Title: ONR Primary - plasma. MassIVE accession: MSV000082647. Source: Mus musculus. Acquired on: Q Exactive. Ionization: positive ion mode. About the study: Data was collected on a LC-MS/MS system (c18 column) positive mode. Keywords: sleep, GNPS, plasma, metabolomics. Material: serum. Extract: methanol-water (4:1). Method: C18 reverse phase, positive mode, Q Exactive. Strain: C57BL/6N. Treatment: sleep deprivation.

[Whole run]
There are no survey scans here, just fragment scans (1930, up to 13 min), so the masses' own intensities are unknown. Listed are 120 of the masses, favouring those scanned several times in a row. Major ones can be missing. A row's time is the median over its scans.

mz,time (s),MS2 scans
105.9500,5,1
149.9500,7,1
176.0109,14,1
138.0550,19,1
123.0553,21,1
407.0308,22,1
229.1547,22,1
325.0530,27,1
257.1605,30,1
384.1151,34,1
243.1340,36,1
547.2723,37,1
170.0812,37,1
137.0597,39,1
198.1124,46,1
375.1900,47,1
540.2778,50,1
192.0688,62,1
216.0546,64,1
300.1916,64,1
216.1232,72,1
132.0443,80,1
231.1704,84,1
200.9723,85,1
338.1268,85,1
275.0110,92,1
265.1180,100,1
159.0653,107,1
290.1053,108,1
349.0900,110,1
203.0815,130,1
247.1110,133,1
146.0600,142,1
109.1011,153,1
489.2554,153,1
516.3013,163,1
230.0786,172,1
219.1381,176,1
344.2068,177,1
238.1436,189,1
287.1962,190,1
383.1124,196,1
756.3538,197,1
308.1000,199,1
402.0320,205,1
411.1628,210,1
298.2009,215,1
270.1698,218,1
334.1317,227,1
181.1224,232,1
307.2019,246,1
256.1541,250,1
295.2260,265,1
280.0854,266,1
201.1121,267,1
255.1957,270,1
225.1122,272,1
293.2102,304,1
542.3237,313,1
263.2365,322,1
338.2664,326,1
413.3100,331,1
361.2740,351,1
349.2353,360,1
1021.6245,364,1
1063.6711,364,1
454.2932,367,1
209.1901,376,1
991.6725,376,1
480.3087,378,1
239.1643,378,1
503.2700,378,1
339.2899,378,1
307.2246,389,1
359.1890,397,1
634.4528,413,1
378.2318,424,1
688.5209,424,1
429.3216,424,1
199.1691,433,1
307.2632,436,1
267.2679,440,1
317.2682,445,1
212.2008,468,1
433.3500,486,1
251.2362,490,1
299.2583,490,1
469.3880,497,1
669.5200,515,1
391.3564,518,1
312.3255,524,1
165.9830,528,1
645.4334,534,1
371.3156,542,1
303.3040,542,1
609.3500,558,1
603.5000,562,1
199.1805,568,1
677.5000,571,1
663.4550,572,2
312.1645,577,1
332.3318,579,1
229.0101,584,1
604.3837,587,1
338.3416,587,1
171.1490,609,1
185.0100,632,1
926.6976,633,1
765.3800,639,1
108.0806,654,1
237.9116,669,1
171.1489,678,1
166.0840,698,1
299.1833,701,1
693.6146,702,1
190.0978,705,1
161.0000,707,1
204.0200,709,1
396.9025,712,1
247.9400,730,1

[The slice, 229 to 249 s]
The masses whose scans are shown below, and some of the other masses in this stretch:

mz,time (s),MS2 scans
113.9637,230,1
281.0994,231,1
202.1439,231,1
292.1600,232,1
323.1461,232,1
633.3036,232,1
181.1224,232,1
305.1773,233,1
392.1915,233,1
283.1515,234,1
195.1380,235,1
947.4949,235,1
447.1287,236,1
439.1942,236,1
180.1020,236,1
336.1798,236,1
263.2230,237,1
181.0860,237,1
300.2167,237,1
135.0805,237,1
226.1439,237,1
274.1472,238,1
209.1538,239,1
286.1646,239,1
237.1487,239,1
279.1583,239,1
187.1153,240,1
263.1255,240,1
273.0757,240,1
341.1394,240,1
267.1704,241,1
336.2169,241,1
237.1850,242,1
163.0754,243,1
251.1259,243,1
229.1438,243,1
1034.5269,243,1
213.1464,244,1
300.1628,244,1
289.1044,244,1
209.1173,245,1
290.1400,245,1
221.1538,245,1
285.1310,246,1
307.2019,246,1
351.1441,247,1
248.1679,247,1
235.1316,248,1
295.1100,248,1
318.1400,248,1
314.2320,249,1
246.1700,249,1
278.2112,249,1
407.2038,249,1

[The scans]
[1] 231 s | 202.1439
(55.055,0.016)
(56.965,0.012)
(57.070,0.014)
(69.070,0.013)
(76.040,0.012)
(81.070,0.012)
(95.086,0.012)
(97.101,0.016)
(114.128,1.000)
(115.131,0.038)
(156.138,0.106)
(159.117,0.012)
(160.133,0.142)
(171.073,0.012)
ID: Likely N-Acetylaminooctanoic acid, CCCCCCC(NC(C)=O)C(=O)O (C10H19NO3, [M+H]+). Confidence 0.73.
Candidates for C10H19NO3 [M+H]+, with the chance of each:
  N-Acetylaminooctanoic acid, CCCCCCC(NC(C)=O)C(=O)O 0.73
  none of these 0.27
Peak assignments:
  114.128 C7H16N+ (C3H4O3 lost)
  156.138 C9H18NO+ (CH2O2 lost)
  160.133 C8H18NO2+ (C2H2O lost)

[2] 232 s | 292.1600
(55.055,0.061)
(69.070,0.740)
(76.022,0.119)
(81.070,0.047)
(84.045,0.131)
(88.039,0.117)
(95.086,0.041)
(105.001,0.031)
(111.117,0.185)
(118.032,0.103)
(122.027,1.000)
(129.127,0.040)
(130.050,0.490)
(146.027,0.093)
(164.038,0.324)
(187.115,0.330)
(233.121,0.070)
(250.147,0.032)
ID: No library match. No formula scored well. By mass alone: 88.039 C3H6NO2+, 84.045 C4H6NO+, 69.070 C5H9+, 55.055 C4H7+.

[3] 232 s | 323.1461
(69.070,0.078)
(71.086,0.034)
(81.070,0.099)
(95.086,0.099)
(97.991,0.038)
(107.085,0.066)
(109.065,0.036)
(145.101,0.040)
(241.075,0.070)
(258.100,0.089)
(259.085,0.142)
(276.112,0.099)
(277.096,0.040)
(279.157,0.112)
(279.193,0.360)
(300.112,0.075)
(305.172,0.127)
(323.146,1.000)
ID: Ion formula C15H24NaO6+; adduct and structure open. Another ion of the same compound would help confirm this.

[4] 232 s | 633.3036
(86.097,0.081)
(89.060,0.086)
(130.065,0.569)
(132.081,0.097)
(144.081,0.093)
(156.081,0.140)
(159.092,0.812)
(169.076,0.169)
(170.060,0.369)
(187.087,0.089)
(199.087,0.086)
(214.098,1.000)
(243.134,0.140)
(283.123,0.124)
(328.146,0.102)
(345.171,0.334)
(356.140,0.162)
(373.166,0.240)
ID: Ion C33H41N6O7+, likely [M+H]+ of C33H40N6O7; structure open. Confidence 0.99.
Candidates for C33H40N6O7 [M+H]+, with the chance of each:
  CC(C)CC(NC(=O)C(CCC(=O)O)NC(=O)C(Cc1c[nH]c2ccccc12)NC(=O)C(N)Cc1c[nH]c2ccccc12)C(=O)O (in silico) 0.06
  CCC(C)C(NC(=O)C(CCC(=O)O)NC(=O)C(Cc1c[nH]c2ccccc12)NC(=O)C(N)Cc1c[nH]c2ccccc12)C(=O)O (in silico) 0.05
  none of these 0.89
Peak assignments:
  86.097 C5H12N+
  130.065 C9H8N+
  132.081 C9H10N+
  144.081 C10H10N+
  156.081 C11H10N+
  159.092 C10H11N2+
  169.076 C11H9N2+
  170.060 C11H8NO+
  187.087 C11H11N2O+
  199.087 C12H11N2O+
  214.098 C12H12N3O+
  243.134 C11H19N2O4+
  283.123 C20H15N2+
  328.146 C21H18N3O+
  345.171 C21H21N4O+
  356.140 C22H18N3O2+

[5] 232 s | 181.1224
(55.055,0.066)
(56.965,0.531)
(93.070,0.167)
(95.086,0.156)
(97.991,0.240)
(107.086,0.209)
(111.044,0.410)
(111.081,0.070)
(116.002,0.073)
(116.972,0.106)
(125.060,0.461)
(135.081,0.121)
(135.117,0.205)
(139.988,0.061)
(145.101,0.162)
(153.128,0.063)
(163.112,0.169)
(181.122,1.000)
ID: Ion formula C11H17O2+; adduct and structure open. Confidence 0.95.
Peak assignments:
  55.055 C4H7+ (C7H10O2 lost)
  93.070 C7H9+ (C4H8O2 lost)
  95.086 C7H11+ (C4H6O2 lost)
  107.086 C8H11+ (C3H6O2 lost)
  111.044 C6H7O2+ (C5H10 lost)
  111.081 C7H11O+ (C4H6O lost)
  125.060 C7H9O2+ (C4H8 lost)
  135.081 C9H11O+ (C2H6O lost)
  135.117 C10H15+ (CH2O2 lost)
  145.101 C11H13+ (2 H2O lost)
  153.128 C10H17O+ (CO lost)
  163.112 C11H15O+ (H2O lost)
  181.122 precursor

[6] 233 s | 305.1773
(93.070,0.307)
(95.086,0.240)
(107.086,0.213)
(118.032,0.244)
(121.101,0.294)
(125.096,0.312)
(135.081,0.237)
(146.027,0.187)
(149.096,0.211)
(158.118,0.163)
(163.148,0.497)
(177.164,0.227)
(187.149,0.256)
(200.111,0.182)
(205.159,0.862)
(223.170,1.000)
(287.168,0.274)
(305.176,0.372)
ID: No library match. No formula scored well. Mass differences fit H2O to 287.168. By mass alone: 163.148 C12H19+, 125.096 C8H13O+, 121.101 C9H13+, 107.086 C8H11+, 95.086 C7H11+, 93.070 C7H9+.

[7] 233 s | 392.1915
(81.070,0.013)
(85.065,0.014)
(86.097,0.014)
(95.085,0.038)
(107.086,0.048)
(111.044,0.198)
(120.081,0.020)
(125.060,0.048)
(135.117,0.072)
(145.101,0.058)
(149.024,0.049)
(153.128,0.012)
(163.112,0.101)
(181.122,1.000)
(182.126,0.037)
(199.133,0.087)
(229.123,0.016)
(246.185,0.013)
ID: Ion C17H30NO9+, likely [M+NH4]+ of C17H26O9; structure open. Confidence 0.97.
Peak assignments:
  107.086 C8H11+
  111.044 C6H7O2+
  125.060 C7H9O2+
  135.117 C10H15+
  145.101 C11H13+
  149.024 C8H5O3+
  163.112 C11H15O+
  181.122 C11H17O2+
  199.133 C11H19O3+ (C6H11NO6 lost)

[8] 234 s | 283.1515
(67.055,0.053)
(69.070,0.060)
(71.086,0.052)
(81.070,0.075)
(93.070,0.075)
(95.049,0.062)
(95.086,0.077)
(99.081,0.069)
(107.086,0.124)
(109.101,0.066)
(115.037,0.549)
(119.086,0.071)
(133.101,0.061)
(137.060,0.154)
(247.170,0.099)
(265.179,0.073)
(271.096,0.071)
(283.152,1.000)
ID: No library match. Ranked ion formulas (unconfirmed): C13H24NaO5+ 0.09. By mass alone: 133.101 C10H13+, 119.086 C9H11+, 109.101 C8H13+, 107.086 C8H11+, 99.081 C6H11O+, 95.086 C7H11+, 93.070 C7H9+, 81.070 C6H9+, 71.086 C5H11+, 69.070 C5H9+, 67.055 C5H7+.

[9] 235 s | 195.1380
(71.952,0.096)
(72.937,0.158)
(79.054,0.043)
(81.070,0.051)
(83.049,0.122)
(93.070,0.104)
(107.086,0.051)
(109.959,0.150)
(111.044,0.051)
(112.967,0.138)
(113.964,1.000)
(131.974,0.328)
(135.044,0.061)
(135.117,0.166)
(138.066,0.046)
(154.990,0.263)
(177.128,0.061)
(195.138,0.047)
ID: Ion C12H19O2+, likely [M+H]+ of C12H18O2; structure open. Much of the strong signal is not assigned to this ion.

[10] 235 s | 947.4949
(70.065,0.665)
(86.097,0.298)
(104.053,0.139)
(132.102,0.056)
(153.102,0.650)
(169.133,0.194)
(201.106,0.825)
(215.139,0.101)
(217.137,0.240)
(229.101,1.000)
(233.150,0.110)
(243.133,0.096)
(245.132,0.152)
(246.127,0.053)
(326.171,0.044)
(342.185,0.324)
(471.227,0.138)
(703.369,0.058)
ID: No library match. No formula scored well. By mass alone: 153.102 C8H13N2O+, 132.102 C6H14NO2+, 86.097 C5H12N+, 70.065 C4H8N+. Commonly read as 86.097 (leucine or isoleucine immonium), 70.065 (proline immonium), though other structures fit.

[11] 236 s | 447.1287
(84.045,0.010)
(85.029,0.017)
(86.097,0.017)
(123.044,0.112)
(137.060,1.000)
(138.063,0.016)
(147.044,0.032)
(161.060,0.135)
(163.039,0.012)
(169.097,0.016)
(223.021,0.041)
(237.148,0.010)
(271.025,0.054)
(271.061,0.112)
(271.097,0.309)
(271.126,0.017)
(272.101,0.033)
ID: Ion C22H23O10+, likely [M+H]+ of C22H22O10; structure open. Confidence 0.77.
Candidates for C22H22O10 [M+H]+, with the chance of each:
  COc1ccc2c(c1)OC1c3ccc(OC4OC(C(=O)O)C(O)C(O)C4O)cc3OCC21 (in silico) 0.17
  none of these 0.83
Peak assignments:
  123.044 C7H7O2+
  137.060 C8H9O2+
  161.060 C10H9O2+
  271.061 C15H11O5+ (C7H12O5 lost)
  271.097 C16H15O4+ (C6H8O6 lost)

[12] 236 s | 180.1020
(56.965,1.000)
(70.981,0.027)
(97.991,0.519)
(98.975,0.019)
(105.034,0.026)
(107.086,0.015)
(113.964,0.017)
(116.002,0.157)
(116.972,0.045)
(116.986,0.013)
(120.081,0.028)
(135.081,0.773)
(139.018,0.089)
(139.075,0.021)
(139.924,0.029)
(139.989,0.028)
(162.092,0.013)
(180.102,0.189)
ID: Ion formula C10H14NO2+; adduct and structure open. Much of the strong signal is not assigned to this ion.

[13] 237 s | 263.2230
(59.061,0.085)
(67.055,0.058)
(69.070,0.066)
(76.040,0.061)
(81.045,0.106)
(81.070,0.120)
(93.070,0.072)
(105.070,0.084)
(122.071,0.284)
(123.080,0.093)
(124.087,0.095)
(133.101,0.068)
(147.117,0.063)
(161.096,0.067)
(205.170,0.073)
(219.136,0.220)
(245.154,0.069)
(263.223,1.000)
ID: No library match. No formula scored well. By mass alone: 124.087 C6H10N3+, 122.071 C6H8N3+, 81.045 C4H5N2+, 59.061 C2H7N2+.

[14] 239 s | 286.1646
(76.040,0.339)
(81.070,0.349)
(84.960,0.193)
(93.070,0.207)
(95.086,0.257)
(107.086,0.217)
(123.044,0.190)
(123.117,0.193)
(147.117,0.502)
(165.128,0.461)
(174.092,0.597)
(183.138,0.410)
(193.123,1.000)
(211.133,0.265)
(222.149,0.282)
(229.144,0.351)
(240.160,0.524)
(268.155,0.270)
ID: Ion C14H24NO5+, likely [M+H]+ of C14H23NO5; structure open. Confidence 0.94.
Peak assignments:
  76.040 C2H6NO2+
  81.070 C6H9+
  93.070 C7H9+ (C7H15NO5 lost)
  95.086 C7H11+ (C7H13NO5 lost)
  107.086 C8H11+ (C6H13NO5 lost)
  123.044 C7H7O2+ (C7H17NO3 lost)
  123.117 C9H15+ (C5H9NO5 lost)
  147.117 C11H15+ (C3H9NO5 lost)
  165.128 C11H17O+ (C3H7NO4 lost)
  174.092 C11H12NO+
  183.138 C11H19O2+ (C3H5NO3 lost)
  193.123 C12H17O2+ (C2H7NO3 lost)
  211.133 C12H19O3+ (C2H5NO2 lost)
  222.149 C13H20NO2+ (CH2O2 + H2O lost)
  229.144 C12H21O4+ (C2H3NO lost)
  240.160 C13H22NO3+ (CH2O2 lost)
  268.155 C14H22NO4+ (H2O lost)

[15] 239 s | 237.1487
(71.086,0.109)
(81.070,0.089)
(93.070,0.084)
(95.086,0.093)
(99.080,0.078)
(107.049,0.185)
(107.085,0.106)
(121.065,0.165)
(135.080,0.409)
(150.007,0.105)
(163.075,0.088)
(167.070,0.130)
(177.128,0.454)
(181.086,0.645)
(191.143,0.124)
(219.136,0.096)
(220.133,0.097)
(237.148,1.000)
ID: Level 3: related to the [M+H-H2O]+ ion of Dihydrojasmonic Acid, CCCCCC1C(=O)CCC1CC(=O)O, with +C2H2O (+42.0106 Da). Ion formula C14H21O3+. Treat the relationship as a lead only.
Peak assignments:
  71.086 C5H11+ (C9H10O3 lost)
  81.070 C6H9+ (C8H12O3 lost)
  93.070 C7H9+ (C7H12O3 lost)
  95.086 C7H11+ (C7H10O3 lost)
  99.080 C6H11O+ (C8H10O2 lost)
  107.049 C7H7O+ (C7H14O2 lost)
  107.085 C8H11+ (C6H10O3 lost)
  121.065 C8H9O+ (C6H12O2 lost)
  135.080 C9H11O+ (C5H10O2 lost)
  163.075 C10H11O2+ (C4H10O lost)
  167.070 C9H11O3+ (C5H10 lost)
  177.128 C12H17O+ (C2H4O2 lost)
  181.086 C10H13O3+ (C4H8 lost)
  191.143 C13H19O+ (CH2O2 lost)
  237.148 precursor

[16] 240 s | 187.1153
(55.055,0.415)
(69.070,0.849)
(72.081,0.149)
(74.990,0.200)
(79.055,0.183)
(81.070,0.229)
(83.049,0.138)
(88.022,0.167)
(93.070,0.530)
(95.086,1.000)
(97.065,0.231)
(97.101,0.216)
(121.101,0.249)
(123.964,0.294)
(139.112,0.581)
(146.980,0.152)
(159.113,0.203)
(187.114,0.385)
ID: Ion formula C10H19OS+; adduct and structure open. Confidence 1.00.
Candidates, with the chance of each:
  9-methylsulfanylnonanoic acid, CSCCCCCCCCC(=O)O as [M+H-H2O]+ 0.12
  CSCCCCCCC=CC=O as [M+H]+ (in silico) 0.05
  1-methylsulfanylnon-8-en-2-one, C=CCCCCCC(=O)CSC as [M+H]+ 0.05
  none of these 0.78
Peak assignments:
  55.055 C4H7+ (C6H12OS lost)
  69.070 C5H9+ (C5H10OS lost)
  74.990 C2H3OS+ (C8H16 lost)
  79.055 C6H7+
  81.070 C6H9+ (C4H10OS lost)
  83.049 C5H7O+ (C5H12S lost)
  93.070 C7H9+
  95.086 C7H11+ (C3H8OS lost)
  97.065 C6H9O+ (C4H10S lost)
  97.101 C7H13+ (C3H6OS lost)
  121.101 C9H13+
  139.112 C9H15O+ (CH4S lost)
  187.114 precursor

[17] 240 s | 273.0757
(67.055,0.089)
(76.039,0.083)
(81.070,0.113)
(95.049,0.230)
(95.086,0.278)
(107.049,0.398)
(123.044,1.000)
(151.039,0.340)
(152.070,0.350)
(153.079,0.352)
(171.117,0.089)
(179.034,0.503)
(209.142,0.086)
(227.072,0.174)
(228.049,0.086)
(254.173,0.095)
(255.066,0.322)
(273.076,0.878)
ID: Ion formula C15H13O5+; adduct and structure open. Confidence 1.00.
Candidates for C15H12O5 [M+H]+, with the chance of each:
  BIDD:ER0071, O=C1c2c(O)cc(O)cc2OCC1c1ccc(O)cc1 0.25
  6-Hydroxydihydrodaidzein, O=C1c2cc(O)c(O)cc2OCC1c1ccc(O)cc1 0.14
  O=C1c2cc(O)cc(O)c2OCC1c1ccc(O)cc1 (in silico) 0.03
  none of these 0.58
Peak assignments:
  67.055 C5H7+
  95.049 C6H7O+ (C9H6O4 lost)
  107.049 C7H7O+ (C8H6O4 lost)
  123.044 C7H7O2+ (C8H6O3 lost)
  151.039 C8H7O3+ (C7H6O2 lost)
  179.034 C9H7O4+ (C6H6O lost)
  255.066 C15H11O4+ (H2O lost)
  273.076 precursor

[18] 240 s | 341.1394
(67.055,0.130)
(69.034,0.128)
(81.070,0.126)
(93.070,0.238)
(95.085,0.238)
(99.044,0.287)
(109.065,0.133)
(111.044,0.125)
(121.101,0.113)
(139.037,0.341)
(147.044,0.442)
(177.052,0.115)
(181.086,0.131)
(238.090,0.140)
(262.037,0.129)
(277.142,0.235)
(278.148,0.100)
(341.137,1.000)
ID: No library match. No formula scored well. By mass alone: 121.101 C9H13+, 111.044 C6H7O2+, 109.065 C7H9O+, 99.044 C5H7O2+, 95.085 C7H11+, 93.070 C7H9+, 81.070 C6H9+, 69.034 C4H5O+, 67.055 C5H7+.

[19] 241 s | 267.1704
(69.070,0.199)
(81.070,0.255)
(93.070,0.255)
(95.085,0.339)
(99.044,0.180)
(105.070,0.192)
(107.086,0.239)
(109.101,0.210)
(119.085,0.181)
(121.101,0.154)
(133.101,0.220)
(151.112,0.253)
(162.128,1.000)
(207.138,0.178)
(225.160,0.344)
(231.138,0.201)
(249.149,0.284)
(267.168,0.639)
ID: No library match. Ranked ion formulas (unconfirmed): C14H23N2O3+ 0.49. Mass differences fit C2H2O to 225.160. By mass alone: 162.128 C11H16N+, 151.112 C10H15O+, 133.101 C10H13+, 121.101 C9H13+, 119.085 C9H11+, 109.101 C8H13+, 107.086 C8H11+, 105.070 C8H9+, 99.044 C5H7O2+, 95.085 C7H11+, 93.070 C7H9+, 81.070 C6H9+, 69.070 C5H9+.

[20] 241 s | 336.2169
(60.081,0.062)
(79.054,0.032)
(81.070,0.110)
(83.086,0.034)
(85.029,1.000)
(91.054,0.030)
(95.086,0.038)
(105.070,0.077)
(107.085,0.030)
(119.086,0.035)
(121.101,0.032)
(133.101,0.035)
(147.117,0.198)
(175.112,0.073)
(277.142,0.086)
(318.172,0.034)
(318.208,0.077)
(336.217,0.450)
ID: Ion formula C19H30NO4+; adduct and structure open. Confidence 1.00.
Peak assignments:
  60.081 C3H10N+
  81.070 C6H9+
  85.029 C4H5O2+
  105.070 C8H9+
  147.117 C11H15+ (C8H15NO4 lost)
  175.112 C12H15O+ (C7H15NO3 lost)
  318.208 C19H28NO3+ (H2O lost)
  336.217 precursor

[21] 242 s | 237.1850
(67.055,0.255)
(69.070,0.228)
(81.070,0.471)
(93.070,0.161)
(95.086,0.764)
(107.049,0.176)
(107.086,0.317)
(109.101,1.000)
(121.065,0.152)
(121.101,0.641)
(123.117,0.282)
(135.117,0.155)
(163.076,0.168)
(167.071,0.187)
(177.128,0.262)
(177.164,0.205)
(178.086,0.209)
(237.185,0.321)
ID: Ion C15H25O2+, likely [M+H]+ of C15H24O2; structure open. Confidence 0.71.
Candidates for C15H24O2 [M+H]+, with the chance of each:
  farnesoic acid, CC(C)=CCCC(C)=CCCC(C)=CC(=O)O 0.09
  Sanghuanglin, C=C1CCCC(C)(C)C1CCC(C)=CC(=O)O 0.05
  none of these 0.86
Peak assignments:
  67.055 C5H7+ (C10H18O2 lost)
  69.070 C5H9+ (C10H16O2 lost)
  81.070 C6H9+ (C9H16O2 lost)
  93.070 C7H9+ (C8H16O2 lost)
  95.086 C7H11+ (C8H14O2 lost)
  107.049 C7H7O+ (C8H18O lost)
  107.086 C8H11+ (C7H14O2 lost)
  109.101 C8H13+ (C7H12O2 lost)
  121.065 C8H9O+ (C7H16O lost)
  121.101 C9H13+ (C6H12O2 lost)
  123.117 C9H15+ (C6H10O2 lost)
  135.117 C10H15+ (C5H10O2 lost)
  177.128 C12H17O+ (C3H8O lost)
  177.164 C13H21+ (C2H4O2 lost)
  237.185 precursor

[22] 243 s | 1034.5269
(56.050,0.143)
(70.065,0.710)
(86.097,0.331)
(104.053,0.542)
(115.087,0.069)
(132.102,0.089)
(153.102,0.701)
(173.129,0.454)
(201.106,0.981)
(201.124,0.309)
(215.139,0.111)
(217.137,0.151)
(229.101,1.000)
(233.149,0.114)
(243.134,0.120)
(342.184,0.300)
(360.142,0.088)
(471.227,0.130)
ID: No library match. No formula scored well. By mass alone: 173.129 C8H17N2O2+, 153.102 C8H13N2O+, 132.102 C6H14NO2+, 115.087 C5H11N2O+, 86.097 C5H12N+, 70.065 C4H8N+, 56.050 C3H6N+. Commonly read as 86.097 (leucine or isoleucine immonium), 70.065 (proline immonium), though other structures fit.

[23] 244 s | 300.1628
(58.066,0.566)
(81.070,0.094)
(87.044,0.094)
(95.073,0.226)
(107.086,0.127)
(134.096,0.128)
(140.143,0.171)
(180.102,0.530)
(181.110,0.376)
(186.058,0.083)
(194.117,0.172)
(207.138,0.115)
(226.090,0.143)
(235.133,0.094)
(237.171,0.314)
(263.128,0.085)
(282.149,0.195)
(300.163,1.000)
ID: Level 4: C15H25NO3S | [M+H]+.
Peak assignments:
  58.066 C3H8N+
  81.070 C6H9+
  87.044 C4H7O2+
  107.086 C8H11+ (C7H15NO3S lost)
  134.096 C9H12N+ (C6H14O3S lost)
  140.143 C9H18N+ (C6H8O3S lost)
  180.102 C10H14NO2+ (C5H12OS lost)
  181.110 C10H15NO2+•
  186.058 C8H12NO2S+ (C7H14O lost)
  194.117 C11H16NO2+ (C4H10OS lost)
  207.138 C13H19O2+ (C2H7NOS lost)
  226.090 C11H16NO2S+ (C4H10O lost)
  235.133 C14H19O3+
  237.171 C14H23NO2+•
  300.163 precursor

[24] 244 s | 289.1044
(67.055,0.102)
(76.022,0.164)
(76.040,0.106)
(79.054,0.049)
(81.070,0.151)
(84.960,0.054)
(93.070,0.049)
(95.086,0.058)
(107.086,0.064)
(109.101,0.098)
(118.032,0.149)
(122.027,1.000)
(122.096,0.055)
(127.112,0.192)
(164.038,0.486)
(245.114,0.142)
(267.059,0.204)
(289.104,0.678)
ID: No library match. No formula scored well. Mass differences fit CO2 to 245.114. By mass alone: 122.096 C8H12N+, 109.101 C8H13+, 107.086 C8H11+, 95.086 C7H11+, 81.070 C6H9+, 76.040 C2H6NO2+, 67.055 C5H7+.

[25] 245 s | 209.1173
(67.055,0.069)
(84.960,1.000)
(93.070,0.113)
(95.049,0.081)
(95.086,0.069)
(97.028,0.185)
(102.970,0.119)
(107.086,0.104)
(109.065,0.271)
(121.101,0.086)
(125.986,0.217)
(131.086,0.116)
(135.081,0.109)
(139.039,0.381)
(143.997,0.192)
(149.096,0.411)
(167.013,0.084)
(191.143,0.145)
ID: Ion formula C12H17O3+; adduct and structure open. Confidence 0.98.
Peak assignments:
  67.055 C5H7+ (C7H10O3 lost)
  93.070 C7H9+ (C5H8O3 lost)
  95.049 C6H7O+ (C6H10O2 lost)
  95.086 C7H11+ (C5H6O3 lost)
  97.028 C5H5O2+ (C7H12O lost)
  107.086 C8H11+ (C4H6O3 lost)
  109.065 C7H9O+ (C5H8O2 lost)
  121.101 C9H13+ (C3H4O3 lost)
  131.086 C10H11+ (C2H6O3 lost)
  135.081 C9H11O+ (C3H6O2 lost)
  139.039 C7H7O3+ (C5H10 lost)
  149.096 C10H13O+ (C2H4O2 lost)

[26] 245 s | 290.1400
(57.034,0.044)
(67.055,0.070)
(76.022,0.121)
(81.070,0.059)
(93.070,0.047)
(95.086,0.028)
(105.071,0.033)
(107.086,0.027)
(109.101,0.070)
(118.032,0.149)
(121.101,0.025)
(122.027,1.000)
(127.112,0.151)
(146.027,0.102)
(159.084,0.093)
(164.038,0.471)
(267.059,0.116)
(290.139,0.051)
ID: Ion C13H24NO4S+, likely [M+H]+ of C13H23NO4S; structure open. Confidence 0.90.
Peak assignments:
  57.034 C3H5O+
  67.055 C5H7+
  76.022 C2H6NS+
  81.070 C6H9+
  93.070 C7H9+ (C6H15NO4S lost)
  109.101 C8H13+ (C5H11NO4S lost)
  118.032 C4H8NOS+ (C9H16O3 lost)
  122.027 C3H8NO2S+ (C10H16O2 lost)
  127.112 C8H15O+ (C5H9NO3S lost)
  146.027 C5H8NO2S+ (C8H16O2 lost)
  159.084 C8H15OS+ (C5H9NO3 lost)
  164.038 C5H10NO3S+ (C8H14O lost)
  290.139 precursor

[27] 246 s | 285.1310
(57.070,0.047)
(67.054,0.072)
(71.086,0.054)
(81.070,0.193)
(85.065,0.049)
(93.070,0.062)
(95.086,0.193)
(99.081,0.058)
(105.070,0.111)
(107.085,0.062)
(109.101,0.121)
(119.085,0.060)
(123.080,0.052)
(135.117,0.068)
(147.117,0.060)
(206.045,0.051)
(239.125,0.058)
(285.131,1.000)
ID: Best ion formula, uncertain: C12H22NaO6+. Another ion of the same compound would help confirm this. Confidence 0.88.
Peak assignments:
  57.070 C4H9+
  67.054 C5H7+
  71.086 C5H11+
  81.070 C6H9+
  85.065 C5H9O+
  93.070 C7H9+
  95.086 C7H11+ (C5H11NaO6 lost)
  99.081 C6H11O+ (C6H11NaO5 lost)
  105.070 C8H9+
  107.085 C8H11+
  109.101 C8H13+ (C4H9NaO6 lost)
  119.085 C9H11+
  123.080 C8H11O+
  135.117 C10H15+
  147.117 C11H15+
  239.125 C11H20NaO4+ (CH2O2 lost)
  285.131 precursor

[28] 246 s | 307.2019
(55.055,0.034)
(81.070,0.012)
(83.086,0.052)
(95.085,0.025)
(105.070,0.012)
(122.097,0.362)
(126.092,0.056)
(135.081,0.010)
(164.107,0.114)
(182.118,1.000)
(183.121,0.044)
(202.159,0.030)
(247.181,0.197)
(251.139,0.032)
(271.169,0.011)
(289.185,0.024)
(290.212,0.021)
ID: Best ion formula, uncertain: C17H27N2O3+. Confidence 0.51.
Peak assignments:
  83.086 C6H11+
  122.097 C8H12N+ (C9H15NO3 lost)
  126.092 C7H12NO+ (C10H15NO2 lost)
  164.107 C10H14NO+ (C7H13NO2 lost)
  182.118 C10H16NO2+ (C7H11NO lost)
  247.181 C15H23N2O+ (C2H4O2 lost)

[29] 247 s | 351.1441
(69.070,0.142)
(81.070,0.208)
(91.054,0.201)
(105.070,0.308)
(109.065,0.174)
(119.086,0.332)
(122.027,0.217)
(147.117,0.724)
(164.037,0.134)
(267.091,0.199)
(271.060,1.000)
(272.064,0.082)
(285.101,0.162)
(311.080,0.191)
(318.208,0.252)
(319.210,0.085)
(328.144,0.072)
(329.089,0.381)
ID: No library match. No formula scored well. By mass alone: 147.117 C11H15+, 119.086 C9H11+, 109.065 C7H9O+, 105.070 C8H9+, 91.054 C7H7+, 81.070 C6H9+, 69.070 C5H9+. Commonly read as 91.054 (benzyl or tropylium), though other structures fit.

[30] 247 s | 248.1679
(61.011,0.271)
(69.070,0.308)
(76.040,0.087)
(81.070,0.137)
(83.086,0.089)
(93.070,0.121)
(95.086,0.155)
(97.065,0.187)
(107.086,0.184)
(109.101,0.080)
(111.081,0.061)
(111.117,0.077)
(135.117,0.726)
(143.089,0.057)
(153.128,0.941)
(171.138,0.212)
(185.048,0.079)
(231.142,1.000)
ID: Ion formula C12H26NO2S+; adduct and structure open. Confidence 0.98.
Peak assignments:
  61.011 C2H5S+ (C10H21NO2 lost)
  69.070 C5H9+ (C7H17NO2S lost)
  76.040 C2H6NO2+ (C10H20S lost)
  81.070 C6H9+
  83.086 C6H11+ (C6H15NO2S lost)
  93.070 C7H9+
  95.086 C7H11+
  97.065 C6H9O+
  107.086 C8H11+
  109.101 C8H13+
  111.081 C7H11O+
  111.117 C8H15+ (C4H11NO2S lost)
  135.117 C10H15+
  143.089 C8H15S+ (C4H11NO2 lost)
  153.128 C10H17O+
  171.138 C10H19O2+ (C2H7NS lost)
  231.142 C12H23O2S+ (NH3 lost)

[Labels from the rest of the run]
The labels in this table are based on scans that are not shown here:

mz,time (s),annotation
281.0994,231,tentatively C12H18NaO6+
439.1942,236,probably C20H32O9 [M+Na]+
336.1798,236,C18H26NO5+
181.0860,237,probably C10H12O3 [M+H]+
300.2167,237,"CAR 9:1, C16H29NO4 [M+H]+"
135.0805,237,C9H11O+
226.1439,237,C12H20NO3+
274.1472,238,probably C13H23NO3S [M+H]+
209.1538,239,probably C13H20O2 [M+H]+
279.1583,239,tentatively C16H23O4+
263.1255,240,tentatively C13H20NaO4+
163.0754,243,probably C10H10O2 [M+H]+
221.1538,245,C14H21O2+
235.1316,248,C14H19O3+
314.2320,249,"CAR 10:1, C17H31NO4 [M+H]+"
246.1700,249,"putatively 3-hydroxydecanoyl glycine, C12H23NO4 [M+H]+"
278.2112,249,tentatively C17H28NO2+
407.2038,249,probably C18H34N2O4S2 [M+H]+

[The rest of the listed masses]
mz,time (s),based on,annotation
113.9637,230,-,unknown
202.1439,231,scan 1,"likely N-Acetylaminooctanoic acid, C10H19NO3 [M+H]+"
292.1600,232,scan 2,unknown
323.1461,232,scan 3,probably C15H24NaO6+
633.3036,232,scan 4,probably C33H40N6O7 [M+H]+
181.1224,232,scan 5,C11H17O2+
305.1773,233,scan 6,unknown
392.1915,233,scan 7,probably C17H26O9 [M+NH4]+
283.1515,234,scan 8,unknown
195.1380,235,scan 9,probably C12H18O2 [M+H]+ (the spectrum may be mixed)
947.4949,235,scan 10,unknown
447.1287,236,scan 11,probably C22H22O10 [M+H]+
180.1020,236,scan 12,probably C10H14NO2+ (the spectrum may be mixed)
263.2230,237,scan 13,unknown
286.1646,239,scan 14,probably C14H23NO5 [M+H]+
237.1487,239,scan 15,C14H21O3+
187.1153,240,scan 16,C10H19OS+
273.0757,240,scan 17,C15H13O5+
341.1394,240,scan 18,unknown
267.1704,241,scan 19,unknown
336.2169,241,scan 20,C19H30NO4+
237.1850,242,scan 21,probably C15H24O2 [M+H]+
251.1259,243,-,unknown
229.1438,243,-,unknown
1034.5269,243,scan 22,unknown
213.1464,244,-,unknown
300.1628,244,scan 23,probably C15H25NO3S [M+H]+
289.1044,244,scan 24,unknown
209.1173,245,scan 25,C12H17O3+
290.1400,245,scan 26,probably C13H23NO4S [M+H]+
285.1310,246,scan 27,tentatively C12H22NaO6+
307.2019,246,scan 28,tentatively C17H27N2O3+
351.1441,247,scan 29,unknown
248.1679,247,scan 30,C12H26NO2S+
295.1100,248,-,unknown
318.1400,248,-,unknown